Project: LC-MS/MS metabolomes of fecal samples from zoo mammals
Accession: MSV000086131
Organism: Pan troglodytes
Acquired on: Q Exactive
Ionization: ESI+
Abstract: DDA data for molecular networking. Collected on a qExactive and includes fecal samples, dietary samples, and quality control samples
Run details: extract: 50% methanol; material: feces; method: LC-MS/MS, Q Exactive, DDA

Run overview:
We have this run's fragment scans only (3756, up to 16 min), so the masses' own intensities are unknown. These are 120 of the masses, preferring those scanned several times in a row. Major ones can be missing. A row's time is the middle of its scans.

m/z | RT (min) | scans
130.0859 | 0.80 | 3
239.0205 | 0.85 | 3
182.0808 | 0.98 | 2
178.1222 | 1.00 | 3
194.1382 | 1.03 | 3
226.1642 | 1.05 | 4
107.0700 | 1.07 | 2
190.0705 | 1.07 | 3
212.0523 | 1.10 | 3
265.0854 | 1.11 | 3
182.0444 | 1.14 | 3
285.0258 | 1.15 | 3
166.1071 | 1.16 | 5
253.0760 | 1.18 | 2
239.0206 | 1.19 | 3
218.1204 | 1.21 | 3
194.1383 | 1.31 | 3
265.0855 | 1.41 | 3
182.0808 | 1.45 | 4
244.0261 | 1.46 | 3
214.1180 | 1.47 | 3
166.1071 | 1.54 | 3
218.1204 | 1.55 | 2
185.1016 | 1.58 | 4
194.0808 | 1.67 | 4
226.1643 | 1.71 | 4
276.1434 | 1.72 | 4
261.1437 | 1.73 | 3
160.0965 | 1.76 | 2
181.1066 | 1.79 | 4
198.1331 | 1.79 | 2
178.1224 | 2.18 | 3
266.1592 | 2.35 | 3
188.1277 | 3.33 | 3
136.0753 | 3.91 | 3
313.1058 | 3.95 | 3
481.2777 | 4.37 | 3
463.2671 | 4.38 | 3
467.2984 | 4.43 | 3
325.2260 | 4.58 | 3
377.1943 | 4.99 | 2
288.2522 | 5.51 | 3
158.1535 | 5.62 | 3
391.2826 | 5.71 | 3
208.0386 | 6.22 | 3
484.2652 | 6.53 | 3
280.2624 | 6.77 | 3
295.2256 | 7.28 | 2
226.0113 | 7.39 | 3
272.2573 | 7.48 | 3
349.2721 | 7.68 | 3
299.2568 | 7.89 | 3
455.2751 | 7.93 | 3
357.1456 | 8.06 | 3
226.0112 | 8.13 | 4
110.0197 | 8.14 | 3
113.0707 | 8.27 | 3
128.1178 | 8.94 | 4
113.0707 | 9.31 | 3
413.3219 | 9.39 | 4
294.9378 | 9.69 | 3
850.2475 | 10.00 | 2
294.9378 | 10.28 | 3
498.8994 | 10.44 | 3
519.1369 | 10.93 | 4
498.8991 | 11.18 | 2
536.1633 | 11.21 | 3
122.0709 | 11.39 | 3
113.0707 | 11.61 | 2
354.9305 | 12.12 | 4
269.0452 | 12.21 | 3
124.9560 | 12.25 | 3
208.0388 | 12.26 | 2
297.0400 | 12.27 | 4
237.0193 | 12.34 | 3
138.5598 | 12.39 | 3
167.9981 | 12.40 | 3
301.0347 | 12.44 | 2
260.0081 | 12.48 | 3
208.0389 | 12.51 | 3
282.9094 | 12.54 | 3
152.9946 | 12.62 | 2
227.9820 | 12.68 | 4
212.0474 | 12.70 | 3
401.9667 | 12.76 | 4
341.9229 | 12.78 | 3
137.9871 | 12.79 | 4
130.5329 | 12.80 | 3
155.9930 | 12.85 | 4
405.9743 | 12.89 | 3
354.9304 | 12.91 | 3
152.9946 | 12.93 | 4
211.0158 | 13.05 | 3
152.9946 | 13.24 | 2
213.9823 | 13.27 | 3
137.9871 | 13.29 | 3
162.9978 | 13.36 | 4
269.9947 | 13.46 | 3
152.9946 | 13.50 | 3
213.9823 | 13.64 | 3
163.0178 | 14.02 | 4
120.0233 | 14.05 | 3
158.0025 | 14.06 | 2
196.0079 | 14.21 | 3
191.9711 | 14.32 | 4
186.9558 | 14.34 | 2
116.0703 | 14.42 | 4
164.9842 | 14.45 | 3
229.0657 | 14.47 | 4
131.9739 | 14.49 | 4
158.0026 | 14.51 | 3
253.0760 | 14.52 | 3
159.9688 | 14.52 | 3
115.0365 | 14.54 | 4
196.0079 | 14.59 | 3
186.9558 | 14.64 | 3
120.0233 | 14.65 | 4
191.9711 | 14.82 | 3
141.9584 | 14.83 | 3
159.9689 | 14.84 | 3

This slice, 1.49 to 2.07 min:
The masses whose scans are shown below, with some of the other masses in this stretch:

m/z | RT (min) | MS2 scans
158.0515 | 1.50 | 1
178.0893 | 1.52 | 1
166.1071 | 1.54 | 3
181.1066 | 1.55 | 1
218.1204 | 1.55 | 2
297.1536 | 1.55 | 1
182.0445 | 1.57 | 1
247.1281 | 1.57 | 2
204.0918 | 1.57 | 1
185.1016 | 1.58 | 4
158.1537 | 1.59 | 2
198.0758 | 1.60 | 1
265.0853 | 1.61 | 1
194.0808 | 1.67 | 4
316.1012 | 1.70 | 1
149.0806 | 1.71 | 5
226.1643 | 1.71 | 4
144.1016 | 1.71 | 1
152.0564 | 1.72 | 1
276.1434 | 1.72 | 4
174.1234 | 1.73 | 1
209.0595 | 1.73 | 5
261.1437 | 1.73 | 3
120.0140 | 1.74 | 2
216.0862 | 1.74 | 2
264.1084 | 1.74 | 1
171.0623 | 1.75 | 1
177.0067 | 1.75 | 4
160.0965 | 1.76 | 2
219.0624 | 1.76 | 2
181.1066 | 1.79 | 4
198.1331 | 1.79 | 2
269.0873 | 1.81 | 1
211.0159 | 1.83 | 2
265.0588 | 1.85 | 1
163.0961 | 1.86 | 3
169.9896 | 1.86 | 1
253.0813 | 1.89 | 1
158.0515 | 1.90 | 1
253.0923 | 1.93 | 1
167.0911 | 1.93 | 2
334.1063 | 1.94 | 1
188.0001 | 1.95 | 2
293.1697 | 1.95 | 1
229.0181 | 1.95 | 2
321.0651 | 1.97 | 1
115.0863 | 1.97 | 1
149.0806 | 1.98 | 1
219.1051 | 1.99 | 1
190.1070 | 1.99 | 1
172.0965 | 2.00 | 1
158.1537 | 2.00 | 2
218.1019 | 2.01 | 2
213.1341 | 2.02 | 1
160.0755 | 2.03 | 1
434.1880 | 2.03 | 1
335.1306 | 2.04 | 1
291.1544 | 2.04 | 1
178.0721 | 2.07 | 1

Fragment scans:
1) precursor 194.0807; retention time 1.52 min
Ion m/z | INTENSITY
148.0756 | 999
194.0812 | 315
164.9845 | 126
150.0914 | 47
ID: Ion formula C10H12NO3+; adduct and structure open.
Assigned peaks: 148.0756: C9H10NO+ loss of CH2O2 | 150.0914: C9H12NO+ loss of CO2 | 194.0812: precursor

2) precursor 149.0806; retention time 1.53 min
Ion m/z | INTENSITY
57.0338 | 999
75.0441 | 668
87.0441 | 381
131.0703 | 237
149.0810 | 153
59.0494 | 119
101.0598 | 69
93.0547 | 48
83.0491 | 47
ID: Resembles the [M+H]+ spectrum of Ethylene glycol diglycidyl ether (C(COCC1CO1)OCC1CO1, m/z 175.0965); the precursor differs by -C2H2. Likely C6H12O4, observed as [M+H]+. Probably C2H2 fewer; the site is not known. The scaffold is a hypothesis.
Assigned peaks: 57.0338: C3H5O+ loss of C3H8O3 | 59.0494: C3H7O+ loss of C3H6O3 | 75.0441: C3H7O2+ loss of C3H6O2 | 83.0491: C5H7O+ | 87.0441: C4H7O2+ loss of C2H6O2 | 93.0547: C3H9O3+ loss of C3H4O | 101.0598: C5H9O2+ loss of CH4O2 | 131.0703: C6H11O3+ loss of H2O | 149.0810: precursor

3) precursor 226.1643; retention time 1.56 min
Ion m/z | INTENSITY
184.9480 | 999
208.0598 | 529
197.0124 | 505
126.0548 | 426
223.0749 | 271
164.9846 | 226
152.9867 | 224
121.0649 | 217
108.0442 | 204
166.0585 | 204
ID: No annotation.

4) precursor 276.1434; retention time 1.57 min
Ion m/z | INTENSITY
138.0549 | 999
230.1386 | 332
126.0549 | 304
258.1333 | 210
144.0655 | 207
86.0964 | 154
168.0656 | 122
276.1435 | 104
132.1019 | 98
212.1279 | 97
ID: Ion formula C12H22NO6+; adduct and structure open.
Ranked candidates for C12H23NO7 [M+H-H2O]+: CC(C)CC(NC(C=O)C(O)C(O)C(O)CO)C(=O)O, p=0.24 | CC(C)CC(NCC(=O)C(O)C(O)C(O)CO)C(=O)O, p=0.06 | something else, p=0.70
Assigned peaks: 86.0964: C5H12N+ | 126.0549: C6H8NO2+ | 132.1019: C6H14NO2+ | 138.0549: C7H8NO2+ | 144.0655: C6H10NO3+ | 212.1279: C11H18NO3+ loss of CH2O2 + H2O | 230.1386: C11H20NO4+ loss of CH2O2 | 258.1333: C12H20NO5+ loss of H2O | 276.1435: precursor

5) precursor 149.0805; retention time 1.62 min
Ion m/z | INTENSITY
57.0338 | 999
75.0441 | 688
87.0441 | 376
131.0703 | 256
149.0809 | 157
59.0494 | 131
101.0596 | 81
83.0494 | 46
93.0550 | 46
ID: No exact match. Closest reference: Ethylene glycol diglycidyl ether, C(COCC1CO1)OCC1CO1 ([M+H]+ 175.0965), shifted by -26.0157 (-C2H2). Ion C6H13O4+, neutral C6H12O4. Reads as C2H2 fewer. The formula is firmer than the structure.
Assigned peaks: 57.0338: C3H5O+ loss of C3H8O3 | 59.0494: C3H7O+ loss of C3H6O3 | 75.0441: C3H7O2+ loss of C3H6O2 | 83.0494: C5H7O+ | 87.0441: C4H7O2+ loss of C2H6O2 | 93.0550: C3H9O3+ loss of C3H4O | 101.0596: C5H9O2+ loss of CH4O2 | 131.0703: C6H11O3+ loss of H2O | 149.0809: precursor

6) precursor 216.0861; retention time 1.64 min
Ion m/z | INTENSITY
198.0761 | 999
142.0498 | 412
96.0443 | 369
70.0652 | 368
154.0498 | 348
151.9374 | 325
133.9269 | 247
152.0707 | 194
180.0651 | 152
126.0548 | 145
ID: C9H14NO5+; most likely C9H13NO5 as [M+H]+. No structure assigned.
Ranked candidates for C9H13NO5 [M+H]+: O=C1C2CCC(O2)C(=O)N1CC(O)CO, p=0.38 | O=C1C2CCC(O2)C(=O)N1C(CO)CO, p=0.07 | CC1CC(=O)N(C(C(=O)O)C(C)O)C1=O, p=0.04 | something else, p=0.51
Assigned peaks: 70.0652: C4H8N+ | 96.0443: C5H6NO+ | 126.0548: C6H8NO2+ loss of C3H6O3 | 142.0498: C6H8NO3+ loss of C3H6O2 | 152.0707: C8H10NO2+ loss of CH2O2 + H2O | 154.0498: C7H8NO3+ loss of C2H6O2 | 180.0651: C9H10NO3+ loss of 2 H2O | 198.0761: C9H12NO4+ loss of H2O

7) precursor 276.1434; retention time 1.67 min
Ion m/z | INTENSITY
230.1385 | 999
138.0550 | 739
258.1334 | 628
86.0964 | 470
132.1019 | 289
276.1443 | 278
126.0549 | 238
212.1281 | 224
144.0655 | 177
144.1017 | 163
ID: Ion formula C12H22NO6+; adduct and structure open.
Ranked candidates for C12H23NO7 [M+H-H2O]+: CC(C)CC(NC(C=O)C(O)C(O)C(O)CO)C(=O)O, p=0.25 | CC(C)CC(NCC(=O)C(O)C(O)C(O)CO)C(=O)O, p=0.06 | something else, p=0.69
Assigned peaks: 86.0964: C5H12N+ | 126.0549: C6H8NO2+ | 132.1019: C6H14NO2+ | 138.0550: C7H8NO2+ | 144.0655: C6H10NO3+ | 144.1017: C7H14NO2+ | 212.1281: C11H18NO3+ loss of CH2O2 + H2O | 230.1385: C11H20NO4+ loss of CH2O2 | 258.1334: C12H20NO5+ loss of H2O | 276.1443: precursor

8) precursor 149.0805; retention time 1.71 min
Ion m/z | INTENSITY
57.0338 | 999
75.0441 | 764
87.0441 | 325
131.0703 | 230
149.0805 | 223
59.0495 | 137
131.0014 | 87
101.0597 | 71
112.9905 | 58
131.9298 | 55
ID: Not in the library, but it fragments like Ethylene glycol diglycidyl ether (C(COCC1CO1)OCC1CO1) offset by -26.0157 = -C2H2. Ion C6H13O4+, neutral C6H12O4. Treat the relationship as a lead only.
Assigned peaks: 57.0338: C3H5O+ loss of C3H8O3 | 59.0495: C3H7O+ loss of C3H6O3 | 75.0441: C3H7O2+ loss of C3H6O2 | 87.0441: C4H7O2+ loss of C2H6O2 | 101.0597: C5H9O2+ loss of CH4O2 | 131.0703: C6H11O3+ loss of H2O | 149.0805: precursor

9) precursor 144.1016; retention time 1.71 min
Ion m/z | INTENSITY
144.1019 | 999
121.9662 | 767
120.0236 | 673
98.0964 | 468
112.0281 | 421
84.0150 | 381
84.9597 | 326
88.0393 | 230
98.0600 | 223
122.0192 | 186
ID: Ion formula probably C7H14NO2+. Much of the strong signal is not assigned to this ion.

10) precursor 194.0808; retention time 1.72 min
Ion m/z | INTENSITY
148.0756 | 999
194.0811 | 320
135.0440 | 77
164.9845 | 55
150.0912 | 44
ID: Ion formula C10H12NO3+; adduct and structure open.
Assigned peaks: 135.0440: C8H7O2+ loss of C2H5NO | 148.0756: C9H10NO+ loss of CH2O2 | 150.0912: C9H12NO+ loss of CO2 | 194.0811: precursor

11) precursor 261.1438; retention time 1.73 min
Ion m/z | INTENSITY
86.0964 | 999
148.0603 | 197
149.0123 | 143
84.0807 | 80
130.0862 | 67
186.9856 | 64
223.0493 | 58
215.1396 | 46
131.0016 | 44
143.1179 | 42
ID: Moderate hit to Leu-Glu, CC(C)CC(N)C(=O)NC(CCC(=O)O)C(=O)O; C11H20N2O5 as [M+H]+. The formula is firmer than the structure. Class: Organic acids and derivatives > Carboxylic acids and derivatives.
Assigned peaks: 84.0807: C5H10N+ | 86.0964: C5H12N+ | 130.0862: C6H12NO2+ | 143.1179: C7H15N2O+ | 148.0603: C5H10NO4+ | 215.1396: C10H19N2O3+ loss of CH2O2

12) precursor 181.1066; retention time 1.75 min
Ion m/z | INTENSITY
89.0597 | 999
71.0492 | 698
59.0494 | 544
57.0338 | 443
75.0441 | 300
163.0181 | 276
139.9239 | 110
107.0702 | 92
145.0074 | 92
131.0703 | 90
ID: C7H17O5+; most likely C7H16O5 as [M+H]+. No structure assigned. Likely class: Glycerolipids.
Ranked candidates for C7H16O5 [M+H]+: 3-(2-hydroxy-3-methoxypropoxy)propane-1,2-diol, COCC(O)COCC(O)CO, p=0.16 | 3-[(2S)-3-hydroxy-2-methoxypropoxy]propane-1,2-diol, COC(CO)COCC(O)CO, p=0.12 | COCC(CO)OC(CO)CO (in silico), p=0.05 | 2-(2-hydroxy-3-methoxypropoxy)propane-1,3-diol, COCC(O)COC(CO)CO, p=0.04 | something else, p=0.63
Assigned peaks: 57.0338: C3H5O+ | 59.0494: C3H7O+ | 71.0492: C4H7O+ | 75.0441: C3H7O2+ | 89.0597: C4H9O2+ loss of C3H8O3 | 107.0702: C4H11O3+ loss of C3H6O2 | 131.0703: C6H11O3+

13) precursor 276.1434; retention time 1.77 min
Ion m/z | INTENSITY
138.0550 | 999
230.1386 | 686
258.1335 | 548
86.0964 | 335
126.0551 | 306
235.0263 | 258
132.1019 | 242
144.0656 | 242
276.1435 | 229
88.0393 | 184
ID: Ion formula C12H22NO6+; adduct and structure open. Likely class: Carboxylic acids and derivatives.
Assigned peaks: 86.0964: C5H12N+ | 88.0393: C3H6NO2+ | 126.0551: C6H8NO2+ | 132.1019: C6H14NO2+ | 138.0550: C7H8NO2+ | 144.0656: C6H10NO3+ | 230.1386: C11H20NO4+ loss of CH2O2 | 258.1335: C12H20NO5+ loss of H2O | 276.1435: precursor

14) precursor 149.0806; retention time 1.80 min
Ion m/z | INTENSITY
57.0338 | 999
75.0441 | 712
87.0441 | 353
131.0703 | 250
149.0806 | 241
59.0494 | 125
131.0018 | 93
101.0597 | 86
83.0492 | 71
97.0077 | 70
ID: Ion formula C6H13O4+; adduct and structure open.
Assigned peaks: 57.0338: C3H5O+ loss of C3H8O3 | 59.0494: C3H7O+ loss of C3H6O3 | 75.0441: C3H7O2+ loss of C3H6O2 | 83.0492: C5H7O+ | 87.0441: C4H7O2+ loss of C2H6O2 | 101.0597: C5H9O2+ loss of CH4O2 | 131.0703: C6H11O3+ loss of H2O | 149.0806: precursor

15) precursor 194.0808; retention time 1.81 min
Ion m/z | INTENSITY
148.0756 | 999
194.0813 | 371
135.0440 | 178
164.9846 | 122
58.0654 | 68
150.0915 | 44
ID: Ion formula probably C10H12NO3+. This ion alone may not settle the call.
Assigned peaks: 58.0654: C3H8N+ | 135.0440: C8H7O2+ loss of C2H5NO | 148.0756: C9H10NO+ loss of CH2O2 | 150.0915: C9H12NO+ loss of CO2 | 194.0813: precursor

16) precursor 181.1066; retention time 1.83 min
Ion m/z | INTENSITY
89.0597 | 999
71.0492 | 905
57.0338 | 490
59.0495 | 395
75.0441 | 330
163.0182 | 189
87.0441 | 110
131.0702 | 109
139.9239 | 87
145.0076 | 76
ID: Ion formula C7H17O5+; adduct and structure open. Likely class: Glycerolipids.
Assigned peaks: 57.0338: C3H5O+ | 59.0495: C3H7O+ | 71.0492: C4H7O+ | 75.0441: C3H7O2+ | 87.0441: C4H7O2+ | 89.0597: C4H9O2+ loss of C3H8O3 | 131.0702: C6H11O3+

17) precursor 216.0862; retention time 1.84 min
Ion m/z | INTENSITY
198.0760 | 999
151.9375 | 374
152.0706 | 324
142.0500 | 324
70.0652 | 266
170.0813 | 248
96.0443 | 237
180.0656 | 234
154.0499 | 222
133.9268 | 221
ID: C9H14NO5+; most likely C9H13NO5 as [M+H]+. No structure assigned.
Ranked candidates for C9H13NO5 [M+H]+: O=C1C2CCC(O2)C(=O)N1CC(O)CO, p=0.38 | O=C1C2CCC(O2)C(=O)N1C(CO)CO, p=0.07 | CC1CC(=O)N(C(C(=O)O)C(C)O)C1=O, p=0.04 | something else, p=0.51
Assigned peaks: 70.0652: C4H8N+ | 96.0443: C5H6NO+ | 142.0500: C6H8NO3+ loss of C3H6O2 | 152.0706: C8H10NO2+ loss of CH2O2 + H2O | 154.0499: C7H8NO3+ loss of C2H6O2 | 170.0813: C8H12NO3+ loss of CH2O2 | 180.0656: C9H10NO3+ loss of 2 H2O | 198.0760: C9H12NO4+ loss of H2O

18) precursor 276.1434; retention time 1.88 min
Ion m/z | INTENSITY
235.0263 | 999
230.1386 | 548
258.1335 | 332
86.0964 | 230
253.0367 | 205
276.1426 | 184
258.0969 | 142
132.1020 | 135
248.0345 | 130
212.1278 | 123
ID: Ion formula probably C12H22NO6+. This scan alone may not settle the call.
Assigned peaks: 86.0964: C5H12N+ | 132.1020: C6H14NO2+ | 212.1278: C11H18NO3+ loss of CH2O2 + H2O | 230.1386: C11H20NO4+ loss of CH2O2 | 258.1335: C12H20NO5+ loss of H2O | 276.1426: precursor

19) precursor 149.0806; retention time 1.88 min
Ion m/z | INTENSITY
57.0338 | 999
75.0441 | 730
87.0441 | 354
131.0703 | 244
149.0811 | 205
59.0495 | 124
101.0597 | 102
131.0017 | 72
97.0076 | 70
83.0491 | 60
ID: Ion formula C6H13O4+; adduct and structure open.
Assigned peaks: 57.0338: C3H5O+ loss of C3H8O3 | 59.0495: C3H7O+ loss of C3H6O3 | 75.0441: C3H7O2+ loss of C3H6O2 | 83.0491: C5H7O+ | 87.0441: C4H7O2+ loss of C2H6O2 | 101.0597: C5H9O2+ loss of CH4O2 | 131.0703: C6H11O3+ loss of H2O | 149.0811: precursor

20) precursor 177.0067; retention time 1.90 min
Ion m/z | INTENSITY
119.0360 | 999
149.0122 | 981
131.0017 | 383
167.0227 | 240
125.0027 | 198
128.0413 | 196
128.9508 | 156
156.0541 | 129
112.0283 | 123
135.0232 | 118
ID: Reads as metal adduct ion. This scan alone may not settle the call.

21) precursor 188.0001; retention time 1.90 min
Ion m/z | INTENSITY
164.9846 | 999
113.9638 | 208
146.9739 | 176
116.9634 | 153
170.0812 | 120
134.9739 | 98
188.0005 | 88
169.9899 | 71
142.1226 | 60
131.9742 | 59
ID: Reads as inorganic or metal-containing ion.

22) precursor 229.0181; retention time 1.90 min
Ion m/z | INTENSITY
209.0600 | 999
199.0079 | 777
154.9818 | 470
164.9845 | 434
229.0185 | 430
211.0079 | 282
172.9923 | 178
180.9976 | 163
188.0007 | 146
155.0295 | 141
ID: Precursor loses H2O to 211.0079, CH2O to 199.0079.

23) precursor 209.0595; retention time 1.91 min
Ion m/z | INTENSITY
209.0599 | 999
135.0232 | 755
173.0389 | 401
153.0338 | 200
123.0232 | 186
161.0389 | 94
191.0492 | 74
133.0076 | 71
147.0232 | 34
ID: Formula candidates: C14H9O2+ 0.81. Precursor loses 2 H2O to 173.0389.

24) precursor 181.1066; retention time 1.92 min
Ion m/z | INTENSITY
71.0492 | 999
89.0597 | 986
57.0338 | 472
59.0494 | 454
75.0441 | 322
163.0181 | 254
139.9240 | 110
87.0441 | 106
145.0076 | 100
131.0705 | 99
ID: C7H17O5+; most likely C7H16O5 as [M+H]+. No structure assigned.
Ranked candidates for C7H16O5 [M+H]+: 3-(2-hydroxy-3-methoxypropoxy)propane-1,2-diol, COCC(O)COCC(O)CO, p=0.16 | 3-[(2S)-3-hydroxy-2-methoxypropoxy]propane-1,2-diol, COC(CO)COCC(O)CO, p=0.12 | COCC(CO)OC(CO)CO (in silico), p=0.05 | 2-(2-hydroxy-3-methoxypropoxy)propane-1,3-diol, COCC(O)COC(CO)CO, p=0.04 | something else, p=0.63
Assigned peaks: 57.0338: C3H5O+ | 59.0494: C3H7O+ | 71.0492: C4H7O+ | 75.0441: C3H7O2+ | 87.0441: C4H7O2+ | 89.0597: C4H9O2+ loss of C3H8O3 | 131.0705: C6H11O3+

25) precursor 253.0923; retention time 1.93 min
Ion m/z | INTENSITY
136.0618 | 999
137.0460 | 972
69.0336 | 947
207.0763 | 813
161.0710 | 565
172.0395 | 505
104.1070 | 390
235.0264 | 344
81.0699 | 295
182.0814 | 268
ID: Ion formula C10H13N4O4+; adduct and structure open. This ion alone may not settle the call.
Assigned peaks: 69.0336: C4H5O+ | 81.0699: C6H9+ | 137.0460: C5H5N4O+ | 161.0710: C9H9N2O+ loss of CH4N2O3 | 182.0814: C9H12NO3+ loss of CHN3O

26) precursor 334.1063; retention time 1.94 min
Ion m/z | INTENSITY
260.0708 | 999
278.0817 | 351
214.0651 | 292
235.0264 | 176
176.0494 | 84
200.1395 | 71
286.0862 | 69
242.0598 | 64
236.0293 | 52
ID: Ion formula probably C12H20N3O6S+. This scan alone may not settle the call.
Assigned peaks: 176.0494: C5H10N3O2S+ | 200.1395: C9H18N3O2+ | 214.0651: C8H12N3O2S+ | 235.0264: C8H11O6S+ loss of C4H9N3 | 242.0598: C9H12N3O3S+ loss of C3H8O3 | 260.0708: C9H14N3O4S+ loss of C3H6O2 | 286.0862: C11H16N3O4S+ loss of CH4O2

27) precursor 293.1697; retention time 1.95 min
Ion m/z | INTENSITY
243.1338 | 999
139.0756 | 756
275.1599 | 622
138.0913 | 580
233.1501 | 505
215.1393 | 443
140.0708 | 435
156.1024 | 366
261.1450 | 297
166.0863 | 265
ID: Ion formula probably C12H25N2O6+.
Assigned peaks: 138.0913: C8H12NO+ | 139.0756: C8H11O2+ | 140.0708: C7H10NO2+ | 156.1024: C8H14NO2+ | 166.0863: C9H12NO2+ | 215.1393: C10H19N2O3+ loss of C2H6O3 | 233.1501: C10H21N2O4+ loss of C2H4O2 | 243.1338: C11H19N2O4+ | 261.1450: C11H21N2O5+ loss of CH4O | 275.1599: C12H23N2O5+ loss of H2O

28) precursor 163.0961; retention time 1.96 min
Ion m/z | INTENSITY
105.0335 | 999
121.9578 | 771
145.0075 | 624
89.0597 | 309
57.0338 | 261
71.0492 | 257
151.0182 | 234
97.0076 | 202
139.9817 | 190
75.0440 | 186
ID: Ion formula probably C7H15O4+. Much of the strong signal is not assigned to this ion.

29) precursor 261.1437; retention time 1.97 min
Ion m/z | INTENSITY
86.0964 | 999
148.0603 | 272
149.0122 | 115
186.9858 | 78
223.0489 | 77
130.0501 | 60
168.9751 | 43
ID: Ion formula C11H21N2O5+; adduct and structure open. Likely class: Carboxylic acids and derivatives.
Assigned peaks: 86.0964: C5H12N+ | 130.0501: C5H8NO3+ | 148.0603: C5H10NO4+

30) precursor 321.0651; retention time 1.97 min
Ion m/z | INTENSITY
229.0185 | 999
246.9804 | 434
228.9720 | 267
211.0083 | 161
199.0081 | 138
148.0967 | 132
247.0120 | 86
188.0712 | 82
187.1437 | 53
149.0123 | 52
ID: Probably not a sample metabolite as such: iron adduct ion, FeC15H18N2ONa+. This scan alone may not settle the call.

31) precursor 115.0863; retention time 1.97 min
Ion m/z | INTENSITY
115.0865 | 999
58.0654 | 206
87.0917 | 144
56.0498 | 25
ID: Tentatively 1,3-Dimethyl-2-imidazolidinone, CN1CCN(C)C1=O (C5H10N2O, [M+H]+).
Ranked candidates for C5H10N2O [M+H]+: 1,3-Dimethyl-2-imidazolidinone, CN1CCN(C)C1=O, p=0.68 | 1-methylpiperazin-2-one, CN1CCNCC1=O, p=0.07 | something else, p=0.25
Assigned peaks: 56.0498: C3H6N+ loss of C2H5NO | 58.0654: C3H8N+ loss of C2H3NO | 87.0917: C4H11N2+ loss of CO | 115.0865: precursor

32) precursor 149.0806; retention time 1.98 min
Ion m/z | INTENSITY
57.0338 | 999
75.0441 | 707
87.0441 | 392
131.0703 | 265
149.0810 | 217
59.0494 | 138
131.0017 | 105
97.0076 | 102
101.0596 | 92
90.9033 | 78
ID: Ion formula C6H13O4+; adduct and structure open.
Assigned peaks: 57.0338: C3H5O+ loss of C3H8O3 | 59.0494: C3H7O+ loss of C3H6O3 | 75.0441: C3H7O2+ loss of C3H6O2 | 87.0441: C4H7O2+ loss of C2H6O2 | 101.0596: C5H9O2+ loss of CH4O2 | 131.0703: C6H11O3+ loss of H2O | 149.0810: precursor

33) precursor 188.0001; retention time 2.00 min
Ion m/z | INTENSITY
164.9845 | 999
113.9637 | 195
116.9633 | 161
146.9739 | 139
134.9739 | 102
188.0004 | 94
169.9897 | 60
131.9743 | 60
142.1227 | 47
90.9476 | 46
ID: Reads as inorganic or metal-containing ion.

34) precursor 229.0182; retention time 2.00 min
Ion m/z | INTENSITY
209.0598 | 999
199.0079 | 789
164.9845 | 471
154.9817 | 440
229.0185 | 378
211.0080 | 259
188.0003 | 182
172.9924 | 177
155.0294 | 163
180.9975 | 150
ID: Probably not a sample metabolite as such: iron adduct ion, FeC5H17O4S+. This scan alone may not settle the call.

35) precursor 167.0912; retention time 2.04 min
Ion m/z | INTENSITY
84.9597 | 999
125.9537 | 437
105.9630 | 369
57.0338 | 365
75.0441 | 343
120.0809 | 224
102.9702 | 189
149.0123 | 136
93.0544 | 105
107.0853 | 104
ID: Fragments with one fitting formula: 93.0544 C3H9O3+, 75.0441 C3H7O2+.

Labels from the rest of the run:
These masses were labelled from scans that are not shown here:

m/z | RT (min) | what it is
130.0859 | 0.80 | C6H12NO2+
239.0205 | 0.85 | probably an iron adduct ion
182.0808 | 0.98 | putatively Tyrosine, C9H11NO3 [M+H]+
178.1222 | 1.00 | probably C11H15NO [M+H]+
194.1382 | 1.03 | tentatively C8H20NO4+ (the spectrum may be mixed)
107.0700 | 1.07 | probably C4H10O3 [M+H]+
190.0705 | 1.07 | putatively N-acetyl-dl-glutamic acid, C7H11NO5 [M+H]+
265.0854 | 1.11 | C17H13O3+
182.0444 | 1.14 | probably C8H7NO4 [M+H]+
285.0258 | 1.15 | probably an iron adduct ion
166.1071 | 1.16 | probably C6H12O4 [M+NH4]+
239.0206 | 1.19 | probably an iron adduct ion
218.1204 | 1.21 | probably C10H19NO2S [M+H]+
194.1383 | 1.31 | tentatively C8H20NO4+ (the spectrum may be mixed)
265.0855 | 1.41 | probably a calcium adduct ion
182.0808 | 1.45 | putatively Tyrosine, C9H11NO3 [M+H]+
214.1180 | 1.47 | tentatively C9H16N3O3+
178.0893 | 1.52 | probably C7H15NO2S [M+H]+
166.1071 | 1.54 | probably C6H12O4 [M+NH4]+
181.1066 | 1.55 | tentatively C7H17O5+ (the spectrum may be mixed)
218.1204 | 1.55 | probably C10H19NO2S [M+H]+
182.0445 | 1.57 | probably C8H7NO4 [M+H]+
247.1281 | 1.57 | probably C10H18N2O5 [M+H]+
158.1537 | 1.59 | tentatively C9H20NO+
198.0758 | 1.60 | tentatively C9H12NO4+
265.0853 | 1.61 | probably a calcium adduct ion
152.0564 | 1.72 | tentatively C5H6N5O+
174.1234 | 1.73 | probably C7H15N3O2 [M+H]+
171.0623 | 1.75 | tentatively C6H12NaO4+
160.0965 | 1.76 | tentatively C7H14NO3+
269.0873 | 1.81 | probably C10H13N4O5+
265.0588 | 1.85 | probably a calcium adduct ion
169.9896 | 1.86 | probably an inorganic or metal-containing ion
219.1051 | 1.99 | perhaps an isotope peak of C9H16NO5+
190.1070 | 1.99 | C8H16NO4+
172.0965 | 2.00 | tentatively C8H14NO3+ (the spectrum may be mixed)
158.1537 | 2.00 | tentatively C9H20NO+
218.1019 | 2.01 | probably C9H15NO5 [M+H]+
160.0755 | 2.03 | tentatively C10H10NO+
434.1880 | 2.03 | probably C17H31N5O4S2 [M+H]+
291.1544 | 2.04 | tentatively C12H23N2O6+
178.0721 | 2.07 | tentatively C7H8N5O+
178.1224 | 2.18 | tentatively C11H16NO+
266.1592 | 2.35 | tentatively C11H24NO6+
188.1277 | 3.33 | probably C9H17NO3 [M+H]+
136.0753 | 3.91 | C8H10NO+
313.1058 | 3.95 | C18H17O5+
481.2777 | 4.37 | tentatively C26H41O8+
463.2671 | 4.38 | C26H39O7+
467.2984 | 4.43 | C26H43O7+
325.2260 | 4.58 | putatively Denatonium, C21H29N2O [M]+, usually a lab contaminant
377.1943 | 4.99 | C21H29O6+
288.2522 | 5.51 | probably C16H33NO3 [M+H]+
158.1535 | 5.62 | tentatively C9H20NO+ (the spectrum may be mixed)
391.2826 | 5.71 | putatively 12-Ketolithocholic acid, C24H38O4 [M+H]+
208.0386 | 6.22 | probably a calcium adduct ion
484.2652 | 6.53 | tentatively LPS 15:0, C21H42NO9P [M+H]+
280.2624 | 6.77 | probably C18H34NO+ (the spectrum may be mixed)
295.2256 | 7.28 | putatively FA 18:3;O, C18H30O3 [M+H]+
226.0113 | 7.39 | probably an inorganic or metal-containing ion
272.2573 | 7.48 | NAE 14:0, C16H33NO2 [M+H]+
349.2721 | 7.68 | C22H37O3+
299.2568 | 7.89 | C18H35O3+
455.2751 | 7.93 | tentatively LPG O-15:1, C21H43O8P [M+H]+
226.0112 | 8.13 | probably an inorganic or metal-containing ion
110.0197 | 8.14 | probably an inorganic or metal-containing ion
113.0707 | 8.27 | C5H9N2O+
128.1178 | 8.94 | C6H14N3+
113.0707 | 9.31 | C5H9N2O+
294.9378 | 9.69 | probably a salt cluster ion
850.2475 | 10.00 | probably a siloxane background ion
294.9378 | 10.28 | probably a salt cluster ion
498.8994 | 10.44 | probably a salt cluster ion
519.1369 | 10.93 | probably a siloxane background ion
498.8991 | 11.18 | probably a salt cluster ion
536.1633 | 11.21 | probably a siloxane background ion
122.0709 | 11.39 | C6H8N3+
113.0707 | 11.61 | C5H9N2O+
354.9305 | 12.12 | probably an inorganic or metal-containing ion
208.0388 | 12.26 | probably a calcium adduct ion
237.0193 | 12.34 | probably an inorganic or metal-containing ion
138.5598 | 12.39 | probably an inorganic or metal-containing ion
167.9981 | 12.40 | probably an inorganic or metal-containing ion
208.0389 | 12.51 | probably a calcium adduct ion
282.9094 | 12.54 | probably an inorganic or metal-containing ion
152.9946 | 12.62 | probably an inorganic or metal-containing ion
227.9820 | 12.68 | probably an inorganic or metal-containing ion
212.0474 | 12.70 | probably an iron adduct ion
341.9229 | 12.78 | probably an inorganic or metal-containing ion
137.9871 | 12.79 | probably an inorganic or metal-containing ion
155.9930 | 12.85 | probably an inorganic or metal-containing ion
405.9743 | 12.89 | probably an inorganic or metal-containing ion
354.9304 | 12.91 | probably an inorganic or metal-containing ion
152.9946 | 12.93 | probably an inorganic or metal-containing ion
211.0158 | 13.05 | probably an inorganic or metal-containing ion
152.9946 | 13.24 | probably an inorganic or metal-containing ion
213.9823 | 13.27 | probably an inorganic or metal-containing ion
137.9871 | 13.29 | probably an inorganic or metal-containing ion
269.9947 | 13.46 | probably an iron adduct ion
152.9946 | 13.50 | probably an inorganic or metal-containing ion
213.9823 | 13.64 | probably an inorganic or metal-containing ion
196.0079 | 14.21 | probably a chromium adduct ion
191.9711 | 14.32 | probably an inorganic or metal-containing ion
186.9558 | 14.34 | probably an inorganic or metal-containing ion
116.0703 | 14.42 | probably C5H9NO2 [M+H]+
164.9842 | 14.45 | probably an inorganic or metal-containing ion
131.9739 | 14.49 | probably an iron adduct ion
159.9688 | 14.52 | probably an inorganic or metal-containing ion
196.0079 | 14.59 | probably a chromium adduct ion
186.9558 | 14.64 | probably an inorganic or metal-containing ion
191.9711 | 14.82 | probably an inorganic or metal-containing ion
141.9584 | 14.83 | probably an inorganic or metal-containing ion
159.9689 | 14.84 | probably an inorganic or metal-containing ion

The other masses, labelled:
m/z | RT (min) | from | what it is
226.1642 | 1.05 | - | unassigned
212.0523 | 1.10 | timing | probably [M+Na]+ of the molecule that gives 190.0705 (putatively N-acetyl-dl-glutamic acid)
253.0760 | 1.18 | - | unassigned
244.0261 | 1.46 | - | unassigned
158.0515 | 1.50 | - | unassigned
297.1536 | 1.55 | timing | probably [2M+H]+ of the molecule that gives 166.1071 (C6H12O4)
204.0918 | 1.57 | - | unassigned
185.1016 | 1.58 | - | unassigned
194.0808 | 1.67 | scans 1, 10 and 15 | C10H12NO3+
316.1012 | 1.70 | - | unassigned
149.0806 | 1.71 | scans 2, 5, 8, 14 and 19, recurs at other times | probably C6H12O4 [M+H]+ (perhaps background, or a peak's tail)
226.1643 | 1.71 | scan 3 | unassigned
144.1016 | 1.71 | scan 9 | tentatively C7H14NO2+ (the spectrum may be mixed)
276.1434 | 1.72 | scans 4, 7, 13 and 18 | C12H22NO6+
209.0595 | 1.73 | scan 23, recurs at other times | unassigned (perhaps background, or a peak's tail)
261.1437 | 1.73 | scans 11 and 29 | tentatively Leu-Glu or an isomer, C11H20N2O5 [M+H]+
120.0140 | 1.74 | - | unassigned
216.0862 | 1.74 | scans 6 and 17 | probably C9H13NO5 [M+H]+
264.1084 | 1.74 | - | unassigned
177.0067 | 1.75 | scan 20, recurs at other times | probably a metal adduct ion (perhaps background, or a peak's tail)
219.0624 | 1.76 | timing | probably [M+K]+ of the molecule that gives 181.1066 (C7H16O5)
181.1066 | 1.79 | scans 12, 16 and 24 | probably C7H16O5 [M+H]+
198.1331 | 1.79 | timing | probably [M+NH4]+ of the molecule that gives 181.1066 (C7H16O5)
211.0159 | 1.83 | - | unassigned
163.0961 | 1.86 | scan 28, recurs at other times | tentatively C7H15O4+ (the spectrum may be mixed) (perhaps background, or a peak's tail)
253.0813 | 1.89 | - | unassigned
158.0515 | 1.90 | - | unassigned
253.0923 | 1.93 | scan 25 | probably C10H13N4O4+
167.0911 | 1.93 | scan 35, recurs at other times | unassigned (perhaps background, or a peak's tail)
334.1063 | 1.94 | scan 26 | tentatively C12H20N3O6S+
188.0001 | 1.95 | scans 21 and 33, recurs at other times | probably an inorganic or metal-containing ion (perhaps background, or a peak's tail)
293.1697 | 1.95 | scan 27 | tentatively C12H25N2O6+
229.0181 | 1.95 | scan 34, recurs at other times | probably an iron adduct ion (perhaps background, or a peak's tail)
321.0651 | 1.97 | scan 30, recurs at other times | probably an iron adduct ion (perhaps background, or a peak's tail)
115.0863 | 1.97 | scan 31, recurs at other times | tentatively 1,3-Dimethyl-2-imidazolidinone, C5H10N2O [M+H]+ (perhaps background, or a peak's tail)
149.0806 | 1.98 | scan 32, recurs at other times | C6H13O4+ (perhaps background, or a peak's tail)
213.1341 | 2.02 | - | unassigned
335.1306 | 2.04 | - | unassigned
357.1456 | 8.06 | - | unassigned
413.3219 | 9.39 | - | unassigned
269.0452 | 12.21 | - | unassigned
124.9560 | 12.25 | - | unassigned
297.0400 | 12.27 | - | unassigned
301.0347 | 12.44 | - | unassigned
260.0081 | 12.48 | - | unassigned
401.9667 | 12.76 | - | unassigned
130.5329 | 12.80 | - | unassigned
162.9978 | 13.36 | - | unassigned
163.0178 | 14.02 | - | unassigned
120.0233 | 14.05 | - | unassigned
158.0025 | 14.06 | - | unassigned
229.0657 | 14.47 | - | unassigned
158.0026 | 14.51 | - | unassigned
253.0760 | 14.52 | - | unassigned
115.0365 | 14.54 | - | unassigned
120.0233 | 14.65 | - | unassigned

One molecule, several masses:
- At 1.07 min, 2 masses probably come from one molecule, putatively N-acetyl-dl-glutamic acid (C7H11NO5): 190.0705 [M+H]+ and 212.0523 [M+Na]+.
- At 1.54 min, 2 masses probably come from one molecule, C6H12O4: 166.1071 [M+NH4]+ and 297.1536 [2M+H]+.
- At 1.79 min, 3 masses probably come from one molecule, C7H16O5: 181.1066 [M+H]+, 198.1331 [M+NH4]+ and 219.0624 [M+K]+.